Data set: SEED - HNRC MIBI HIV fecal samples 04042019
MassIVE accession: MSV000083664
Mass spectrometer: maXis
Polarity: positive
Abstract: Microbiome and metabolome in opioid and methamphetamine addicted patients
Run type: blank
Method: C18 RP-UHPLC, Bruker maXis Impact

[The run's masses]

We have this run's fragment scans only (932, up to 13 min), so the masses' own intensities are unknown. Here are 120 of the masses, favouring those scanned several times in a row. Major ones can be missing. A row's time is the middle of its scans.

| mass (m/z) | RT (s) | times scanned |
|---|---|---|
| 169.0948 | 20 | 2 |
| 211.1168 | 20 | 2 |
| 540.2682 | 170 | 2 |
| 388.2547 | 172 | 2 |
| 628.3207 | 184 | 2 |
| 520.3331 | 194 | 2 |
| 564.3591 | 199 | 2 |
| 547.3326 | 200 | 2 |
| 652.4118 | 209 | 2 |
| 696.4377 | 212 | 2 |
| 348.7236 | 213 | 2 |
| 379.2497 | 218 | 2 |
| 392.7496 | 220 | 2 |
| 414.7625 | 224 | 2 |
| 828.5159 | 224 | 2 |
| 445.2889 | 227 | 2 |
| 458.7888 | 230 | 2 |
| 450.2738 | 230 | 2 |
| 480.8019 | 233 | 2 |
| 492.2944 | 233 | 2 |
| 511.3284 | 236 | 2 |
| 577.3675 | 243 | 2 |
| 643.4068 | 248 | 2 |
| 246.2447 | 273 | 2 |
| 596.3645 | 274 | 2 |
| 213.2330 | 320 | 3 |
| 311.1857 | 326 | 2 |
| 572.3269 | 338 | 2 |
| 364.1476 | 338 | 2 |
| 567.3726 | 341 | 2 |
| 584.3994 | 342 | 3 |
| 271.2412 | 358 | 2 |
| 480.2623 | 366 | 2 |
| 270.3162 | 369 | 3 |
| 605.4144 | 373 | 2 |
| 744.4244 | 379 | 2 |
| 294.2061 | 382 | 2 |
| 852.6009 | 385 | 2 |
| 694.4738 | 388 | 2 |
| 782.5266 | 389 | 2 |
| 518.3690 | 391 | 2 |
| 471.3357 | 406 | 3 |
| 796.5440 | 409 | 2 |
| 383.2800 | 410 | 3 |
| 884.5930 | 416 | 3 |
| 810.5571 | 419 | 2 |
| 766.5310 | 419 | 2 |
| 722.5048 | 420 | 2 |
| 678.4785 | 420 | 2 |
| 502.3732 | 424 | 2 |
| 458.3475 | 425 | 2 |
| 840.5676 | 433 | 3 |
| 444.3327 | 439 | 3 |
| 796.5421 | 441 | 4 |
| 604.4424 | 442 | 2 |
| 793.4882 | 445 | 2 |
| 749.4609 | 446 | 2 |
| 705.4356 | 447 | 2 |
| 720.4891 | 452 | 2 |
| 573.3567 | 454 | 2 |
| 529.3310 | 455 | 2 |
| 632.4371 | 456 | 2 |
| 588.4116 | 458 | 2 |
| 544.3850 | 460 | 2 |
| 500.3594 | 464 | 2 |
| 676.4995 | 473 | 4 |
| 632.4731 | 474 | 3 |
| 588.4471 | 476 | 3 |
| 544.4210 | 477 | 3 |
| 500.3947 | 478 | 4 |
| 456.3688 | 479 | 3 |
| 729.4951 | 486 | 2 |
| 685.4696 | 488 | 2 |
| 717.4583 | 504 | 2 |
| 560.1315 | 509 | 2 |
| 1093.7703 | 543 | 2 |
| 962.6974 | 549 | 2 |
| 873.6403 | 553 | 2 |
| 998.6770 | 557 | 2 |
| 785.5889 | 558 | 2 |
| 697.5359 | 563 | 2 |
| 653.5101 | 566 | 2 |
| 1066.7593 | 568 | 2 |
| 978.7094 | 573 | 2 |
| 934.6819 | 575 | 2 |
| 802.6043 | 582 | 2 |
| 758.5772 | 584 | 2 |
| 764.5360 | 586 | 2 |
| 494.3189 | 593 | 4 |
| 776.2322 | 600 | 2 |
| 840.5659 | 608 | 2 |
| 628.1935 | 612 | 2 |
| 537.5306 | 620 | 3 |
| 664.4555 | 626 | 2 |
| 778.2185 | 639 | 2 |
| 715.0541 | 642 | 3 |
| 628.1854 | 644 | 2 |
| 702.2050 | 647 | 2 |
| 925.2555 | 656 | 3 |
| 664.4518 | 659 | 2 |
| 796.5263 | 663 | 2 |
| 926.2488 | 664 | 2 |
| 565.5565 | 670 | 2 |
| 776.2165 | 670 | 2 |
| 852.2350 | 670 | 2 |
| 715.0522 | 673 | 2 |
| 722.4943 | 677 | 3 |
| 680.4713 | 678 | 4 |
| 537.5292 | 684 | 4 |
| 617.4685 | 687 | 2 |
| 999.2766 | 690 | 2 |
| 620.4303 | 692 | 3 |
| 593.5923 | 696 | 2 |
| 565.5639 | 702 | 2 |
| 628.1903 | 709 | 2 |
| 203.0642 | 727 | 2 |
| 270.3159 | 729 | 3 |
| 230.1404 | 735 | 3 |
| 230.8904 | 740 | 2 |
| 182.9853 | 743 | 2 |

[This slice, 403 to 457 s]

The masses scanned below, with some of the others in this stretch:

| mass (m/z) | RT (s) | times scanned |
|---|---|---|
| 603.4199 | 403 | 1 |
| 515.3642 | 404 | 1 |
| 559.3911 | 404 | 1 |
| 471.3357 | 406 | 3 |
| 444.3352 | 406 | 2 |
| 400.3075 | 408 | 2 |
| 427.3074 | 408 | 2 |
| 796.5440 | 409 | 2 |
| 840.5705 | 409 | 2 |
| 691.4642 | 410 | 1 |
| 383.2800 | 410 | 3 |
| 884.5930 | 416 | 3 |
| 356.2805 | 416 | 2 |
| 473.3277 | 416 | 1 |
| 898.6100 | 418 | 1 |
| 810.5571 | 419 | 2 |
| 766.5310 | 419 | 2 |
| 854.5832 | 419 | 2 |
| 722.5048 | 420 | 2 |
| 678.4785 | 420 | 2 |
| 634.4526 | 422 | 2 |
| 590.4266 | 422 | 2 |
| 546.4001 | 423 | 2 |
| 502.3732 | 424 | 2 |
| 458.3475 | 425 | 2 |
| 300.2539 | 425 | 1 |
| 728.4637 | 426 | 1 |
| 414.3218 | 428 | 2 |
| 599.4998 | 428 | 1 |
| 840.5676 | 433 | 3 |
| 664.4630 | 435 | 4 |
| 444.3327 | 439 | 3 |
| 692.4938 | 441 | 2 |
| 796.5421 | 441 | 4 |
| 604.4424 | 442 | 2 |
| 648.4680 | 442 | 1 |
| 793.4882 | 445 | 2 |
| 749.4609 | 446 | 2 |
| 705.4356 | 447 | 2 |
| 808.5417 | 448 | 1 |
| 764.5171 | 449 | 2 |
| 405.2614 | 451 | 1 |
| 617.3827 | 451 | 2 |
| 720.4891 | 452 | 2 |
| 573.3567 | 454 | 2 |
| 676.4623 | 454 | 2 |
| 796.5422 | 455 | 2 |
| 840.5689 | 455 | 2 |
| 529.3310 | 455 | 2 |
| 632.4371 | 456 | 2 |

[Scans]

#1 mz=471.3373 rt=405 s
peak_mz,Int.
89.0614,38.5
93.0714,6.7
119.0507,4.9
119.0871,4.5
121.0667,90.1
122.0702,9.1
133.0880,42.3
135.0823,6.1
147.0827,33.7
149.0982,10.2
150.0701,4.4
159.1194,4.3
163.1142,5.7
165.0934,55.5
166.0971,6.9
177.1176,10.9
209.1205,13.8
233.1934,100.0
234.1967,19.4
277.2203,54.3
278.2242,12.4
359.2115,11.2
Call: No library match. No confident formula. Fragments with one fitting formula: 93.0714 C7H9+, 89.0614 C4H9O2+. Commonly read as 89.0614 (polyethylene glycol unit), though other structures fit.

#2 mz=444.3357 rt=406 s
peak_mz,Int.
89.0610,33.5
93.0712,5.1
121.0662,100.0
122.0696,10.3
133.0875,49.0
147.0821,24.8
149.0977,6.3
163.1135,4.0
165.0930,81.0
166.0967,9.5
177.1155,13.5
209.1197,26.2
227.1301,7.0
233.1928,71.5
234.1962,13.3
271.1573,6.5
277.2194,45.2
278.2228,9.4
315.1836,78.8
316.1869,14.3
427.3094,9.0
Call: Composition C24H46NO6+; not identified further. (p = 1.00). Class: Benzene and substituted derivatives.
Peak assignments:
- m/z 93.0712 C7H9+
- m/z 121.0662 C8H9O+
- m/z 149.0977 C10H13O+
- m/z 163.1135 C11H15O+
- m/z 165.0930 C10H13O2+
- m/z 227.1301 C12H19O4+
- m/z 233.1928 C16H25O+
- m/z 271.1573 C14H23O5+
- m/z 315.1836 C16H27O6+
- m/z 427.3094 C24H43O6+ loss of NH3

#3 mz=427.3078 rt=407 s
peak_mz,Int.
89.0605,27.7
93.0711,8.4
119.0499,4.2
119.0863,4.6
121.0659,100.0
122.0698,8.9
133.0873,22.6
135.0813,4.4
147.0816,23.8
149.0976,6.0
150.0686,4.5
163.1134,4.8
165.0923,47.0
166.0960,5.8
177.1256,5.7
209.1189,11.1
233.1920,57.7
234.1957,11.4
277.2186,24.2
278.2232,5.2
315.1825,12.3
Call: [M+H]+ of C24H42O6, probably CC(C)(C)CC(C)(C)c1ccc(OCCOCCOCCOCCOCCO)cc1. (p = 0.72). Class: Benzene and substituted derivatives.
Peak assignments:
- m/z 93.0711 C7H9+
- m/z 119.0499 C8H7O+
- m/z 119.0863 C9H11+
- m/z 121.0659 C8H9O+
- m/z 135.0813 C9H11O+
- m/z 149.0976 C10H13O+
- m/z 163.1134 C11H15O+
- m/z 165.0923 C10H13O2+
- m/z 209.1189 C12H17O3+
- m/z 233.1920 C16H25O+ (*CCOc1ccc(C(C)(C)CC(C)(C)C)cc1)
- m/z 277.2186 C18H29O2+ (*CCOCCOc1ccc(C(C)(C)CC(C)(C)C)cc1)
- m/z 315.1825 C16H27O6+ (*c1ccc(OCCOCCOCCOCCOCCO)cc1)
Possible structures for C24H42O6 [M+H]+ (probability):
- CC(C)(C)CC(C)(C)c1ccc(OCCOCCOCCOCCOCCO)cc1, p=0.72
- CCCCCC(C)(C)c1ccc(OCCOCCOCCOCCOCCO)cc1, p=0.03
- other, p=0.25

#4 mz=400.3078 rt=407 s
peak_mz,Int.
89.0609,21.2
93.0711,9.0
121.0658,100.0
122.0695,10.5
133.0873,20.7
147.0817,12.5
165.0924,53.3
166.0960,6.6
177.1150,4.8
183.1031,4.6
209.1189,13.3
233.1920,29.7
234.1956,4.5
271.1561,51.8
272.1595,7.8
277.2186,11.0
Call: C22H42NO5+; most likely C22H38O5 as [M+NH4]+. No structure assigned. (p = 0.98).
Peak assignments:
- m/z 93.0711 C7H9+
- m/z 121.0658 C8H9O+
- m/z 165.0924 C10H13O2+
- m/z 183.1031 C10H15O3+
- m/z 209.1189 C12H17O3+
- m/z 271.1561 C14H23O5+
Possible structures for C22H38O5 [M+NH4]+ (probability):
- Triton X-45(n=4), CC(C)(C)CC(C)(C)c1ccc(OCCOCCOCCOCCO)cc1, p=0.32
- other, p=0.68

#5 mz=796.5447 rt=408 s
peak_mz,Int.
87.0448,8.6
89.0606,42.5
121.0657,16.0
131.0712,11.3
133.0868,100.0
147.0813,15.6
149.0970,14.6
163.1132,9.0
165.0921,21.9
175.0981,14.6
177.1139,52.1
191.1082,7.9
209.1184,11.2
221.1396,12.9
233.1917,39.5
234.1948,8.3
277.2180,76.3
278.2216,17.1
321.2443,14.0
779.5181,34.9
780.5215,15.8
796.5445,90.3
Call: [M+NH4]+ of C40H74O14; a weak lead is Triton X-100.13, CC(C)(C)CC(C)(C)c1ccc(OCCOCCOCCOCCOCCOCCOCCOCCOCCOCCOCCOCCOCCO)cc1 or something close to it. (p = 0.52). Class: Benzene and substituted derivatives.
Peak assignments:
- m/z 87.0448 C4H7O2+
- m/z 89.0606 C4H9O2+
- m/z 121.0657 C8H9O+
- m/z 149.0970 C10H13O+
- m/z 163.1132 C11H15O+
- m/z 165.0921 C10H13O2+
- m/z 175.0981 C8H15O4+
- m/z 191.1082 C12H15O2+
- m/z 209.1184 C12H17O3+
- m/z 233.1917 C16H25O+
- m/z 277.2180 C18H29O2+
- m/z 321.2443 C20H33O3+
- m/z 779.5181 C40H75O14+ loss of NH3
- m/z 796.5445 precursor
Possible structures for C40H74O14 [M+NH4]+ (probability):
- Triton X-100.13, CC(C)(C)CC(C)(C)c1ccc(OCCOCCOCCOCCOCCOCCOCCOCCOCCOCCOCCOCCOCCO)cc1, p=0.33
- CCCCCCCCc1ccc(OCCOCCOCCOCCOCCOCCOCCOCCOCCOCCOCCOCCOCCO)cc1, p=0.11
- other, p=0.56

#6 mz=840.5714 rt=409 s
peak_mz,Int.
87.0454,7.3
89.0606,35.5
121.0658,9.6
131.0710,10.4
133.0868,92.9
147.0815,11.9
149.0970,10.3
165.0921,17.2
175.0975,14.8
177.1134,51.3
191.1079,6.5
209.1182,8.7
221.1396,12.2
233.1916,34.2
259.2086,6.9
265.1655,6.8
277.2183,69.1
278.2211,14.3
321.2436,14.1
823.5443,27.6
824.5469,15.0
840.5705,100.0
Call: C42H82NO15+; most likely C42H78O15 as [M+NH4]+. No structure assigned. (p = 0.71).
Peak assignments:
- m/z 87.0454 C4H7O2+
- m/z 89.0606 C4H9O2+
- m/z 121.0658 C8H9O+
- m/z 149.0970 C10H13O+
- m/z 165.0921 C10H13O2+
- m/z 175.0975 C8H15O4+
- m/z 191.1079 C12H15O2+
- m/z 209.1182 C12H17O3+
- m/z 233.1916 C16H25O+
- m/z 259.2086 C18H27O+
- m/z 265.1655 C12H25O6+
- m/z 277.2183 C18H29O2+
- m/z 321.2436 C20H33O3+
- m/z 823.5443 C42H79O15+ loss of NH3
- m/z 840.5705 precursor

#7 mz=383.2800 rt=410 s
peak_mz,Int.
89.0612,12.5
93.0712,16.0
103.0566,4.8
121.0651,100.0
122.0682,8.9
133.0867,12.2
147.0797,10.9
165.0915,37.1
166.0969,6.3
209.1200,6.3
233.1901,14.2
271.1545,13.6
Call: Elutes with scan 4, and the two masses fit one molecule, C22H38O5, as [M+NH4]+ there and [M+H]+ here. [M+H]+ of C22H38O5; best candidate, uncertain: Triton X-45(n=4), CC(C)(C)CC(C)(C)c1ccc(OCCOCCOCCOCCO)cc1. (p = 0.69).
Peak assignments:
- m/z 93.0712 C7H9+
- m/z 121.0651 C8H9O+
- m/z 165.0915 C10H13O2+
- m/z 233.1901 C16H25O+
- m/z 271.1545 C14H23O5+
Possible structures for C22H38O5 [M+H]+ (probability):
- Triton X-45(n=4), CC(C)(C)CC(C)(C)c1ccc(OCCOCCOCCOCCO)cc1, p=0.69
- other, p=0.31

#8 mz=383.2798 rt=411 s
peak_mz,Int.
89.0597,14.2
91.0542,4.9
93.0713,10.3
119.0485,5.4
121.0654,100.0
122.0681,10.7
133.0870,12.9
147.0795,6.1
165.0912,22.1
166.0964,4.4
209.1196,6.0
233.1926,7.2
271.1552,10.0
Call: Appears at about the same time as scan 4, and the two masses fit one molecule, C22H38O5, as [M+NH4]+ there and [M+H]+ here. [M+H]+ of C22H38O5; best candidate, uncertain: Triton X-45(n=4), CC(C)(C)CC(C)(C)c1ccc(OCCOCCOCCOCCO)cc1. (p = 0.68).
Peak assignments:
- m/z 91.0542 C7H7+
- m/z 93.0713 C7H9+
- m/z 119.0485 C8H7O+
- m/z 121.0654 C8H9O+
- m/z 165.0912 C10H13O2+
- m/z 209.1196 C12H17O3+
- m/z 233.1926 C16H25O+
- m/z 271.1552 C14H23O5+
Possible structures for C22H38O5 [M+H]+ (probability):
- Triton X-45(n=4), CC(C)(C)CC(C)(C)c1ccc(OCCOCCOCCOCCO)cc1, p=0.68
- other, p=0.32

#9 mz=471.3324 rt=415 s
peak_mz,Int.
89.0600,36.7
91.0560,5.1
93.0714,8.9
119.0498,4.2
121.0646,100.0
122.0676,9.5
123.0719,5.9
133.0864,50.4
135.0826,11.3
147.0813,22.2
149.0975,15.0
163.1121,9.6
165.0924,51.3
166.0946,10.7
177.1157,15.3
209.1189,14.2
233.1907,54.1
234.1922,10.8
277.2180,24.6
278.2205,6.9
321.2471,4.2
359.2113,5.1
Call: [M+H]+ of C26H46O7; best candidate, uncertain: CC(C)(C)CC(C)(C)c1ccc(OCCOCCOCCOCCOCCOCCO)cc1. (p = 0.63).
Peak assignments:
- m/z 93.0714 C7H9+
- m/z 119.0498 C8H7O+
- m/z 121.0646 C8H9O+
- m/z 149.0975 C10H13O+
- m/z 163.1121 C11H15O+
- m/z 165.0924 C10H13O2+
- m/z 209.1189 C12H17O3+
- m/z 233.1907 C16H25O+
- m/z 277.2180 C18H29O2+
Possible structures for C26H46O7 [M+H]+ (probability):
- CC(C)(C)CC(C)(C)c1ccc(OCCOCCOCCOCCOCCOCCO)cc1, p=0.63
- other, p=0.37

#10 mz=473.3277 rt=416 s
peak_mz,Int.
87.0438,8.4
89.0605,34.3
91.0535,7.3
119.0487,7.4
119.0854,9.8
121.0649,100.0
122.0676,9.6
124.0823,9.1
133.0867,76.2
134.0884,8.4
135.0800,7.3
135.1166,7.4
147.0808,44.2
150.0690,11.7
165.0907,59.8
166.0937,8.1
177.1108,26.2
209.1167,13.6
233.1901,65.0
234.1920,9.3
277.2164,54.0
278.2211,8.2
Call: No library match. No confident formula. Fragments with one fitting formula: 89.0605 C4H9O2+, 87.0438 C4H7O2+. Commonly read as 89.0605 (polyethylene glycol unit), though other structures fit.

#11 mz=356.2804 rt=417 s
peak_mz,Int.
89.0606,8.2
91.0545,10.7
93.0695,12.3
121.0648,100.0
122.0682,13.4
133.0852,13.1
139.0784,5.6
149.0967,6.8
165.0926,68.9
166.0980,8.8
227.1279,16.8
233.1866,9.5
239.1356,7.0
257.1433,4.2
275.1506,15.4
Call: C20H38NO4+; most likely C20H34O4 as [M+NH4]+. No structure assigned. (p = 0.98).
Peak assignments:
- m/z 91.0545 C7H7+
- m/z 93.0695 C7H9+
- m/z 121.0648 C8H9O+
- m/z 149.0967 C10H13O+
- m/z 165.0926 C10H13O2+
- m/z 227.1279 C12H19O4+
Possible structures for C20H34O4 [M+NH4]+ (probability):
- CC(C)(C)CC(C)(C)c1ccc(OCCOCCOCCO)cc1, p=0.50
- other, p=0.50

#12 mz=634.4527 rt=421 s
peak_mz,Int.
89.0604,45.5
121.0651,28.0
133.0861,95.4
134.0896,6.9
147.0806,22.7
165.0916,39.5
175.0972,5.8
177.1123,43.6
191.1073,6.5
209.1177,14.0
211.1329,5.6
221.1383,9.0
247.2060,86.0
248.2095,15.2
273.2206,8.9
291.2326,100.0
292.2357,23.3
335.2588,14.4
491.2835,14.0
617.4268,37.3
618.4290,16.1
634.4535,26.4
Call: Formula C33H60O10, ion [M+NH4]+. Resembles Nonoxynol-9 (CCCCCCCCCc1ccc(OCCOCCOCCOCCOCCOCCOCCOCCOCCO)cc1) but not peak for peak; possibly an isomer. Belongs to Phenol ethers.
Peak assignments:
- m/z 89.0604 C4H9O2+
- m/z 121.0651 C8H9O+
- m/z 165.0916 C10H13O2+
- m/z 175.0972 C8H15O4+
- m/z 191.1073 C12H15O2+
- m/z 209.1177 C12H17O3+
- m/z 211.1329 C12H19O3+
- m/z 247.2060 C17H27O+
- m/z 273.2206 C19H29O+
- m/z 291.2326 C19H31O2+
- m/z 335.2588 C21H35O3+
- m/z 491.2835 C24H43O10+
- m/z 617.4268 C33H61O10+ loss of NH3
- m/z 634.4535 precursor

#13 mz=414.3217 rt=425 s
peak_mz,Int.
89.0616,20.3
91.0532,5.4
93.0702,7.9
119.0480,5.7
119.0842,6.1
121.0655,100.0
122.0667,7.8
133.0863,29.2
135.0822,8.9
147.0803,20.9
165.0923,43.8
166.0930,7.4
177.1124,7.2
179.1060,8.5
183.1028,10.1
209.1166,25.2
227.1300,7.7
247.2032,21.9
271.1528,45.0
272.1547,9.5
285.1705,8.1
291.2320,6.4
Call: C23H44NO5+; most likely C23H40O5 as [M+NH4]+. No structure assigned. (p = 0.96).
Peak assignments:
- m/z 91.0532 C7H7+
- m/z 93.0702 C7H9+
- m/z 121.0655 C8H9O+
- m/z 135.0822 C9H11O+
- m/z 165.0923 C10H13O2+
- m/z 179.1060 C11H15O2+
- m/z 183.1028 C10H15O3+
- m/z 209.1166 C12H17O3+
- m/z 227.1300 C12H19O4+
- m/z 271.1528 C14H23O5+
- m/z 285.1705 C15H25O5+

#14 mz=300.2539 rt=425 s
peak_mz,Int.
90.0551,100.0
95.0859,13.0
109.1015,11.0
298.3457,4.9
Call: Putatively Ala-C14:0 (C17H33NO3, [M+H]+): CCCCCCCCCCCCCC(=O)NC(C)C(=O)O Chain, branch and double-bond positions are not determined.
Peak assignments:
- m/z 90.0551 C3H8NO2+
- m/z 95.0859 C7H11+
- m/z 109.1015 C8H13+

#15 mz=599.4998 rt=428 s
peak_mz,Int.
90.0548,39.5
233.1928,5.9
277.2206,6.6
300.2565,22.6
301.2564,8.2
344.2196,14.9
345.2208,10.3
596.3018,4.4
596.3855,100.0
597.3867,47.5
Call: Appears at about the same time as scan 14, and the two masses fit one molecule, C17H33NO3, as [M+H]+ there and [2M+H]+ here. That would make the ion C34H67N2O6+.

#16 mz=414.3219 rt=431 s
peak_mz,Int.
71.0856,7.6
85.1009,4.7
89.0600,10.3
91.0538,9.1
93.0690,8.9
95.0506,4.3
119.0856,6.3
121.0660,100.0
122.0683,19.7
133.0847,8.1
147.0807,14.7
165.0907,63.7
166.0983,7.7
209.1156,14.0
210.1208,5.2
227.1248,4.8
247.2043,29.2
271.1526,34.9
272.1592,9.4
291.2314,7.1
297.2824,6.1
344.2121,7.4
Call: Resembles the [M+NH4]+ spectrum of MG 18:3 (m/z 370.2952); the precursor differs by +C2H4O. 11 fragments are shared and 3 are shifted. That gives C23H40O5 ([M+NH4]+). The scaffold is a hypothesis.
Peak assignments:
- m/z 71.0856 C5H11+
- m/z 85.1009 C6H13+
- m/z 93.0690 C7H9+
- m/z 95.0506 C6H7O+
- m/z 121.0660 C8H9O+
- m/z 165.0907 C10H13O2+
- m/z 271.1526 C14H23O5+

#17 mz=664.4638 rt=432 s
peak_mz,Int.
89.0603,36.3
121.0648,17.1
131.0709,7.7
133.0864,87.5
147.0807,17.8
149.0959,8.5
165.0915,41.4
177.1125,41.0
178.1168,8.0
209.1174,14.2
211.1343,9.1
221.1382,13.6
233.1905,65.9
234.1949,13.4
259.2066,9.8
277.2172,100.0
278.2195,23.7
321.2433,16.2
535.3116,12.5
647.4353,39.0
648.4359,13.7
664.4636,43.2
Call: C34H66NO11+; most likely C34H62O11 as [M+NH4]+. No structure assigned. (p = 0.94).
Peak assignments:
- m/z 89.0603 C4H9O2+
- m/z 121.0648 C8H9O+
- m/z 149.0959 C10H13O+
- m/z 165.0915 C10H13O2+
- m/z 209.1174 C12H17O3+
- m/z 211.1343 C12H19O3+
- m/z 233.1905 C16H25O+
- m/z 259.2066 C18H27O+
- m/z 277.2172 C18H29O2+
- m/z 321.2433 C20H33O3+
- m/z 535.3116 C26H47O11+
- m/z 647.4353 C34H63O11+ loss of NH3
- m/z 664.4636 precursor
Possible structures for C34H62O11 [M+NH4]+ (probability):
- Oxtoxynol-10, CC(C)(C)CC(C)(C)c1ccc(OCCOCCOCCOCCOCCOCCOCCOCCOCCOCCO)cc1, p=0.47
- CCCCCCCCc1ccc(OCCOCCOCCOCCOCCOCCOCCOCCOCCOCCO)cc1, p=0.09
- CCCCCC(C)(C)c1ccc(OCCOCCOCCOCCOCCOCCOCCOCCOCCOCCO)cc1, p=0.03
- other, p=0.41

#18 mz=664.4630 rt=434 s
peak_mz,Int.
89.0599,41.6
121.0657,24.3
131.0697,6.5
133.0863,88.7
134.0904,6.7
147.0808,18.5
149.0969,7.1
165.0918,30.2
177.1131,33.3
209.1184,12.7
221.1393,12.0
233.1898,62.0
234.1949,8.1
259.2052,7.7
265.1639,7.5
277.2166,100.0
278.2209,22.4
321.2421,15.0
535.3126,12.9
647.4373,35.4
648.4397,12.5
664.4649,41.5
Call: C34H66NO11+; most likely C34H62O11 as [M+NH4]+. No structure assigned. (p = 0.94).
Peak assignments:
- m/z 89.0599 C4H9O2+
- m/z 121.0657 C8H9O+
- m/z 149.0969 C10H13O+
- m/z 165.0918 C10H13O2+
- m/z 209.1184 C12H17O3+
- m/z 233.1898 C16H25O+
- m/z 259.2052 C18H27O+
- m/z 265.1639 C12H25O6+
- m/z 277.2166 C18H29O2+
- m/z 321.2421 C20H33O3+
- m/z 535.3126 C26H47O11+
- m/z 647.4373 C34H63O11+ loss of NH3
- m/z 664.4649 precursor
Possible structures for C34H62O11 [M+NH4]+ (probability):
- Oxtoxynol-10, CC(C)(C)CC(C)(C)c1ccc(OCCOCCOCCOCCOCCOCCOCCOCCOCCOCCO)cc1, p=0.47
- CCCCCCCCc1ccc(OCCOCCOCCOCCOCCOCCOCCOCCOCCOCCO)cc1, p=0.09
- CCCCCC(C)(C)c1ccc(OCCOCCOCCOCCOCCOCCOCCOCCOCCOCCO)cc1, p=0.03
- other, p=0.41

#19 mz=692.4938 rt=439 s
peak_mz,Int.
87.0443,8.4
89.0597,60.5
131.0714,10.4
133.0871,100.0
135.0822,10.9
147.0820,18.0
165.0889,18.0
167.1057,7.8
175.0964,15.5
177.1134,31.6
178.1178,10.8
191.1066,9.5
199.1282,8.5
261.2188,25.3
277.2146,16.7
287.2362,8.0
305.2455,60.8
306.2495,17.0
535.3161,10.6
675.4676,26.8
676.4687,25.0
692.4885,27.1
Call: Composition C36H70NO11+; not identified further. (p = 0.99).
Peak assignments:
- m/z 87.0443 C4H7O2+
- m/z 89.0597 C4H9O2+
- m/z 135.0822 C9H11O+
- m/z 167.1057 C10H15O2+
- m/z 175.0964 C8H15O4+
- m/z 191.1066 C12H15O2+
- m/z 277.2146 C18H29O2+
- m/z 287.2362 C20H31O+
- m/z 535.3161 C26H47O11+
- m/z 675.4676 C36H67O11+ loss of NH3
- m/z 676.4687 C35H66NO11+ loss of CH4
- m/z 692.4885 precursor

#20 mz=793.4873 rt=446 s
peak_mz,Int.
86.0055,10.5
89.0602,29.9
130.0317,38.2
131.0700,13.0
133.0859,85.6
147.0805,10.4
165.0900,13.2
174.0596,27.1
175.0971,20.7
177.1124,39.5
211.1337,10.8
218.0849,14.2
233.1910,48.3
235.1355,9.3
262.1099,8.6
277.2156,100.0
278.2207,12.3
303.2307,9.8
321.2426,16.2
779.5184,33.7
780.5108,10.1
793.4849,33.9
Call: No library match. No confident formula. Fragments with one fitting formula: 89.0602 C4H9O2+. Commonly read as 89.0602 (polyethylene glycol unit), though other structures fit.

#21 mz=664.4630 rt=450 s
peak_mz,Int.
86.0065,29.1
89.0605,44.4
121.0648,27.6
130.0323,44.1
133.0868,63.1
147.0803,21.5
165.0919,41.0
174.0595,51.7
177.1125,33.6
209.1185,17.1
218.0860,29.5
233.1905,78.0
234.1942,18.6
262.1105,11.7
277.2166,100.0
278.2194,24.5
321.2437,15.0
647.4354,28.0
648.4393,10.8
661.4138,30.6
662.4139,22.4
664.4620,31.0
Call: C34H66NO11+; most likely C34H62O11 as [M+NH4]+. No structure assigned. (p = 0.94).
Peak assignments:
- m/z 89.0605 C4H9O2+
- m/z 121.0648 C8H9O+
- m/z 165.0919 C10H13O2+
- m/z 209.1185 C12H17O3+
- m/z 233.1905 C16H25O+
- m/z 262.1105 C14H16NO4+
- m/z 277.2166 C18H29O2+
- m/z 321.2437 C20H33O3+
- m/z 647.4354 C34H63O11+ loss of NH3
- m/z 664.4620 precursor
Possible structures for C34H62O11 [M+NH4]+ (probability):
- Oxtoxynol-10, CC(C)(C)CC(C)(C)c1ccc(OCCOCCOCCOCCOCCOCCOCCOCCOCCOCCO)cc1, p=0.14
- CCCCCCCCc1ccc(OCCOCCOCCOCCOCCOCCOCCOCCOCCOCCO)cc1, p=0.10
- CCCCCC(C)(C)c1ccc(OCCOCCOCCOCCOCCOCCOCCOCCOCCOCCO)cc1, p=0.05
- other, p=0.71

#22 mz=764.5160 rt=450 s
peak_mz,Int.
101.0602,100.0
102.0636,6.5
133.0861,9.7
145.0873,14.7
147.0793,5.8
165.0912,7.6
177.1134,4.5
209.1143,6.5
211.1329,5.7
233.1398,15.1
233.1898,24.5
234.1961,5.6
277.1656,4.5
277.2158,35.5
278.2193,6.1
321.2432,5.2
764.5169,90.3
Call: C39H74NO13+; most likely C39H70O13 as [M+NH4]+. No structure assigned. (p = 0.97).
Peak assignments:
- m/z 101.0602 C5H9O2+
- m/z 145.0873 C7H13O3+
- m/z 165.0912 C10H13O2+
- m/z 211.1329 C12H19O3+
- m/z 233.1398 C11H21O5+
- m/z 233.1898 C16H25O+
- m/z 277.1656 C13H25O6+
- m/z 277.2158 C18H29O2+
- m/z 321.2432 C20H33O3+
- m/z 764.5169 precursor
Possible structures for C39H70O13 [M+NH4]+ (probability):
- CCCCCCCCc1ccc(OCCOCCOCCOCCOCCOCCOCCOCCOCCOCCOCCOC(=O)CC)cc1 (in silico), p=0.08
- CCCCCCCCc1ccc(OCCOCCOCCOCCOCCOCCOCCOCCOCCOCCOCCC(=O)OCC)cc1, p=0.08
- CCC(=O)OCCOCCOCCOCCOCCOCCOCCOCCOCCOCCOCCOc1ccc(C(C)(C)CC(C)(C)C)cc1 (in silico), p=0.05
- other, p=0.79

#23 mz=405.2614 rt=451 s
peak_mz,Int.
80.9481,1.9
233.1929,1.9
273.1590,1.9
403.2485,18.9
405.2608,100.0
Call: Best ion formula, uncertain: C22H38NaO5+.

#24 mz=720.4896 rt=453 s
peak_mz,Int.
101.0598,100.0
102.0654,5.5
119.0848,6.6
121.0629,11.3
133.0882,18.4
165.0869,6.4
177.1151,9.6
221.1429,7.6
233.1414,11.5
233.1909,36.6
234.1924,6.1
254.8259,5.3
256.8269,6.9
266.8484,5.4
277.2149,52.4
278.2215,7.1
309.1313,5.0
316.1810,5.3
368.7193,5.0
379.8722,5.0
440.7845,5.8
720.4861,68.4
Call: C37H70NO12+; most likely C37H66O12 as [M+NH4]+. No structure assigned. (p = 0.96).
Peak assignments:
- m/z 101.0598 C5H9O2+
- m/z 119.0848 C9H11+
- m/z 233.1909 C16H25O+
- m/z 277.2149 C18H29O2+
- m/z 720.4861 precursor
Possible structures for C37H66O12 [M+NH4]+ (probability):
- CCCCCCCCc1ccc(OCCOCCOCCOCCOCCOCCOCCOCCOCCOCCOC(=O)CC)cc1 (in silico), p=0.16
- CCC(=O)OCCOCCOCCOCCOCCOCCOCCOCCOCCOCCOc1ccc(C(C)(C)CC(C)(C)C)cc1 (in silico), p=0.06
- CCCCCCCCc1ccc(OCCOCCOCCOCCOCCOCCOCCOCCOCCOCCC(=O)OCC)cc1, p=0.05
- other, p=0.73

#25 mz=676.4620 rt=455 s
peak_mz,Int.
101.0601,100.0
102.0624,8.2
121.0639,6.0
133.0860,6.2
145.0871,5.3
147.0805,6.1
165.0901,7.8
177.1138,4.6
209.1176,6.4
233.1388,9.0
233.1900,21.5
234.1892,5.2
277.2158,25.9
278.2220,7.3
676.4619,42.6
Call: C35H66NO11+; most likely C35H62O11 as [M+NH4]+. No structure assigned. (p = 0.98). Class: Benzene and substituted derivatives.
Peak assignments:
- m/z 101.0601 C5H9O2+
- m/z 121.0639 C8H9O+
- m/z 145.0871 C7H13O3+
- m/z 165.0901 C10H13O2+
- m/z 209.1176 C12H17O3+
- m/z 233.1388 C11H21O5+
- m/z 233.1900 C16H25O+
- m/z 277.2158 C18H29O2+
- m/z 676.4619 precursor
Possible structures for C35H62O11 [M+NH4]+ (probability):
- CCC(=O)OCCOCCOCCOCCOCCOCCOCCOCCOCCOc1ccc(C(C)(C)CC(C)(C)C)cc1 (in silico), p=0.11
- other, p=0.89

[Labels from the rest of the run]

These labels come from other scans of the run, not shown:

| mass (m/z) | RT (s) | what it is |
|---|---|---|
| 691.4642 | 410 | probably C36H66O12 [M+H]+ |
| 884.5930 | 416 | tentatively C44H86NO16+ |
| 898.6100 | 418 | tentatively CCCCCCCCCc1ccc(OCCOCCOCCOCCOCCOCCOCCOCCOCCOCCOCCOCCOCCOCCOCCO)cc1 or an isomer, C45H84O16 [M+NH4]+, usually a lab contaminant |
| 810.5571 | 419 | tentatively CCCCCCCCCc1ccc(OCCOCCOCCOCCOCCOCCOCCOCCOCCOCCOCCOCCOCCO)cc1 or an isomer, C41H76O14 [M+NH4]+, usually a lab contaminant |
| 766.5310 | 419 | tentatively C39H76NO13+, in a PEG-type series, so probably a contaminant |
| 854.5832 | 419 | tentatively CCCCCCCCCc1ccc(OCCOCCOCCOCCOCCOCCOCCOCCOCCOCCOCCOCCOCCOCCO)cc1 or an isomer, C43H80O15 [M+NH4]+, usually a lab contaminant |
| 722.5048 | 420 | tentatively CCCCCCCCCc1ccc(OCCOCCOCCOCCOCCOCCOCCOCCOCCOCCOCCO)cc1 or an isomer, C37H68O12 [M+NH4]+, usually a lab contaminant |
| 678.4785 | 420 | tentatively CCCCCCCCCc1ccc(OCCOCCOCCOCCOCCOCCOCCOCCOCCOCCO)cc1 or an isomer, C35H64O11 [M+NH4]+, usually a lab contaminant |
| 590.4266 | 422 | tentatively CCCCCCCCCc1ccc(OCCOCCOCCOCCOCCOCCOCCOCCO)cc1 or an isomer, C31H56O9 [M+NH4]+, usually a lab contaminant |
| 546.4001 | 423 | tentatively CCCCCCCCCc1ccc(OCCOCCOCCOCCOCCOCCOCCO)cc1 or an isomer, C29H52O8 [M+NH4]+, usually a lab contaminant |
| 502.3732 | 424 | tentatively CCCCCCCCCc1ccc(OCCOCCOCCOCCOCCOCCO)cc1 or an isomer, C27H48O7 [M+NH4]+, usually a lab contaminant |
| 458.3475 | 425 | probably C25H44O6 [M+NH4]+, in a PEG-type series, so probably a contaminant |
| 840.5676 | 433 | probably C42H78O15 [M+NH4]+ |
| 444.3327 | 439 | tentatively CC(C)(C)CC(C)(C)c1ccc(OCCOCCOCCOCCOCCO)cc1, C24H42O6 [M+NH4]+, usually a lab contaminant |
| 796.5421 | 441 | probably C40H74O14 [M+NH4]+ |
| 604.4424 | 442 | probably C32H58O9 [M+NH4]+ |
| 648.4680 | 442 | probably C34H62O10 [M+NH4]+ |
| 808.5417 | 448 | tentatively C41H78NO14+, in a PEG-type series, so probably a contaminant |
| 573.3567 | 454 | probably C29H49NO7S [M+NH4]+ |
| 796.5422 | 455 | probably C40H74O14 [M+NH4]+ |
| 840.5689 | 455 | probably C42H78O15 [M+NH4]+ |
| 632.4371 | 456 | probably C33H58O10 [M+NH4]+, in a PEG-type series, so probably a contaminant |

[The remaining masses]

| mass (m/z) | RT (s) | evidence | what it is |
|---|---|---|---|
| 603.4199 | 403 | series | probably an ethoxylated polymer, in a series with steps of C2H4O |
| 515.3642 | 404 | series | probably an ethoxylated polymer, in a series with steps of C2H4O |
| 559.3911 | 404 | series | probably an ethoxylated polymer, in a series with steps of C2H4O |
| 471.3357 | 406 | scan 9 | tentatively CC(C)(C)CC(C)(C)c1ccc(OCCOCCOCCOCCOCCOCCO)cc1, C26H46O7 [M+H]+, usually a lab contaminant |
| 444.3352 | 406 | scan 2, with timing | probably [M+NH4]+ of the molecule that gives 427.3074 (likely CC(C)(C)CC(C)(C)c1ccc(OCCOCCOCCOCCOCCO)cc1), usually a lab contaminant |
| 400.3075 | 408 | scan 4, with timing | probably [M+NH4]+ of the molecule that gives 383.2800 (tentatively Triton X-45(n=4)), usually a lab contaminant |
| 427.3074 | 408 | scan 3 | likely CC(C)(C)CC(C)(C)c1ccc(OCCOCCOCCOCCOCCO)cc1, C24H42O6 [M+H]+, usually a lab contaminant |
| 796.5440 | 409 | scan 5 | tentatively Triton X-100.13 or an isomer, C40H74O14 [M+NH4]+, usually a lab contaminant |
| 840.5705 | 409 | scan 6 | probably C42H78O15 [M+NH4]+ |
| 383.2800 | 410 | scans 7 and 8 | tentatively Triton X-45(n=4), C22H38O5 [M+H]+, usually a lab contaminant |
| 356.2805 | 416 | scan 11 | probably C20H34O4 [M+NH4]+ |
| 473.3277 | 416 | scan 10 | unknown |
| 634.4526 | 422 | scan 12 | tentatively Nonoxynol-9 or an isomer, C33H60O10 [M+NH4]+, usually a lab contaminant |
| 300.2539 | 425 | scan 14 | putatively Ala-C14:0 or an isomer, C17H33NO3 [M+H]+ |
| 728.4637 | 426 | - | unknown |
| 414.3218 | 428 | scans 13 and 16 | probably C23H40O5 [M+NH4]+, in a PEG-type series, so probably a contaminant |
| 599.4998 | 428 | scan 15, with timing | probably [2M+H]+ of the molecule that gives 300.2539 (putatively Ala-C14:0 or an isomer) |
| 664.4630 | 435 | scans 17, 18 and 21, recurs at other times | probably C34H62O11 [M+NH4]+ (perhaps background, or a peak's tail) |
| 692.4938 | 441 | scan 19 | C36H70NO11+ |
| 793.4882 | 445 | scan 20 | unknown |
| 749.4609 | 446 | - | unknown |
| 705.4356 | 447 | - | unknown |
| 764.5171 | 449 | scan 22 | probably C39H70O13 [M+NH4]+, in a PEG-type series, so probably a contaminant |
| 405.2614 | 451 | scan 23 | tentatively C22H38NaO5+ |
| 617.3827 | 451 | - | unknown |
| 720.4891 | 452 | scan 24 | probably C37H66O12 [M+NH4]+, in a PEG-type series, so probably a contaminant |
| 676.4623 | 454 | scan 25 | probably C35H62O11 [M+NH4]+, in a PEG-type series, so probably a contaminant |
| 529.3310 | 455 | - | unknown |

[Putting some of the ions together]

- At 408 s, 2 masses probably come from one molecule, likely CC(C)(C)CC(C)(C)c1ccc(OCCOCCOCCOCCOCCO)cc1 (C24H42O6), usually a lab contaminant: 427.3074 [M+H]+ and 444.3352 [M+NH4]+.
- At 410 s, 2 masses probably come from one molecule, tentatively Triton X-45(n=4) (C22H38O5), usually a lab contaminant: 383.2800 [M+H]+ and 400.3075 [M+NH4]+.
- At 425 s, 2 masses probably come from one molecule, putatively Ala-C14:0 or an isomer (C17H33NO3): 300.2539 [M+H]+ and 599.4998 [2M+H]+.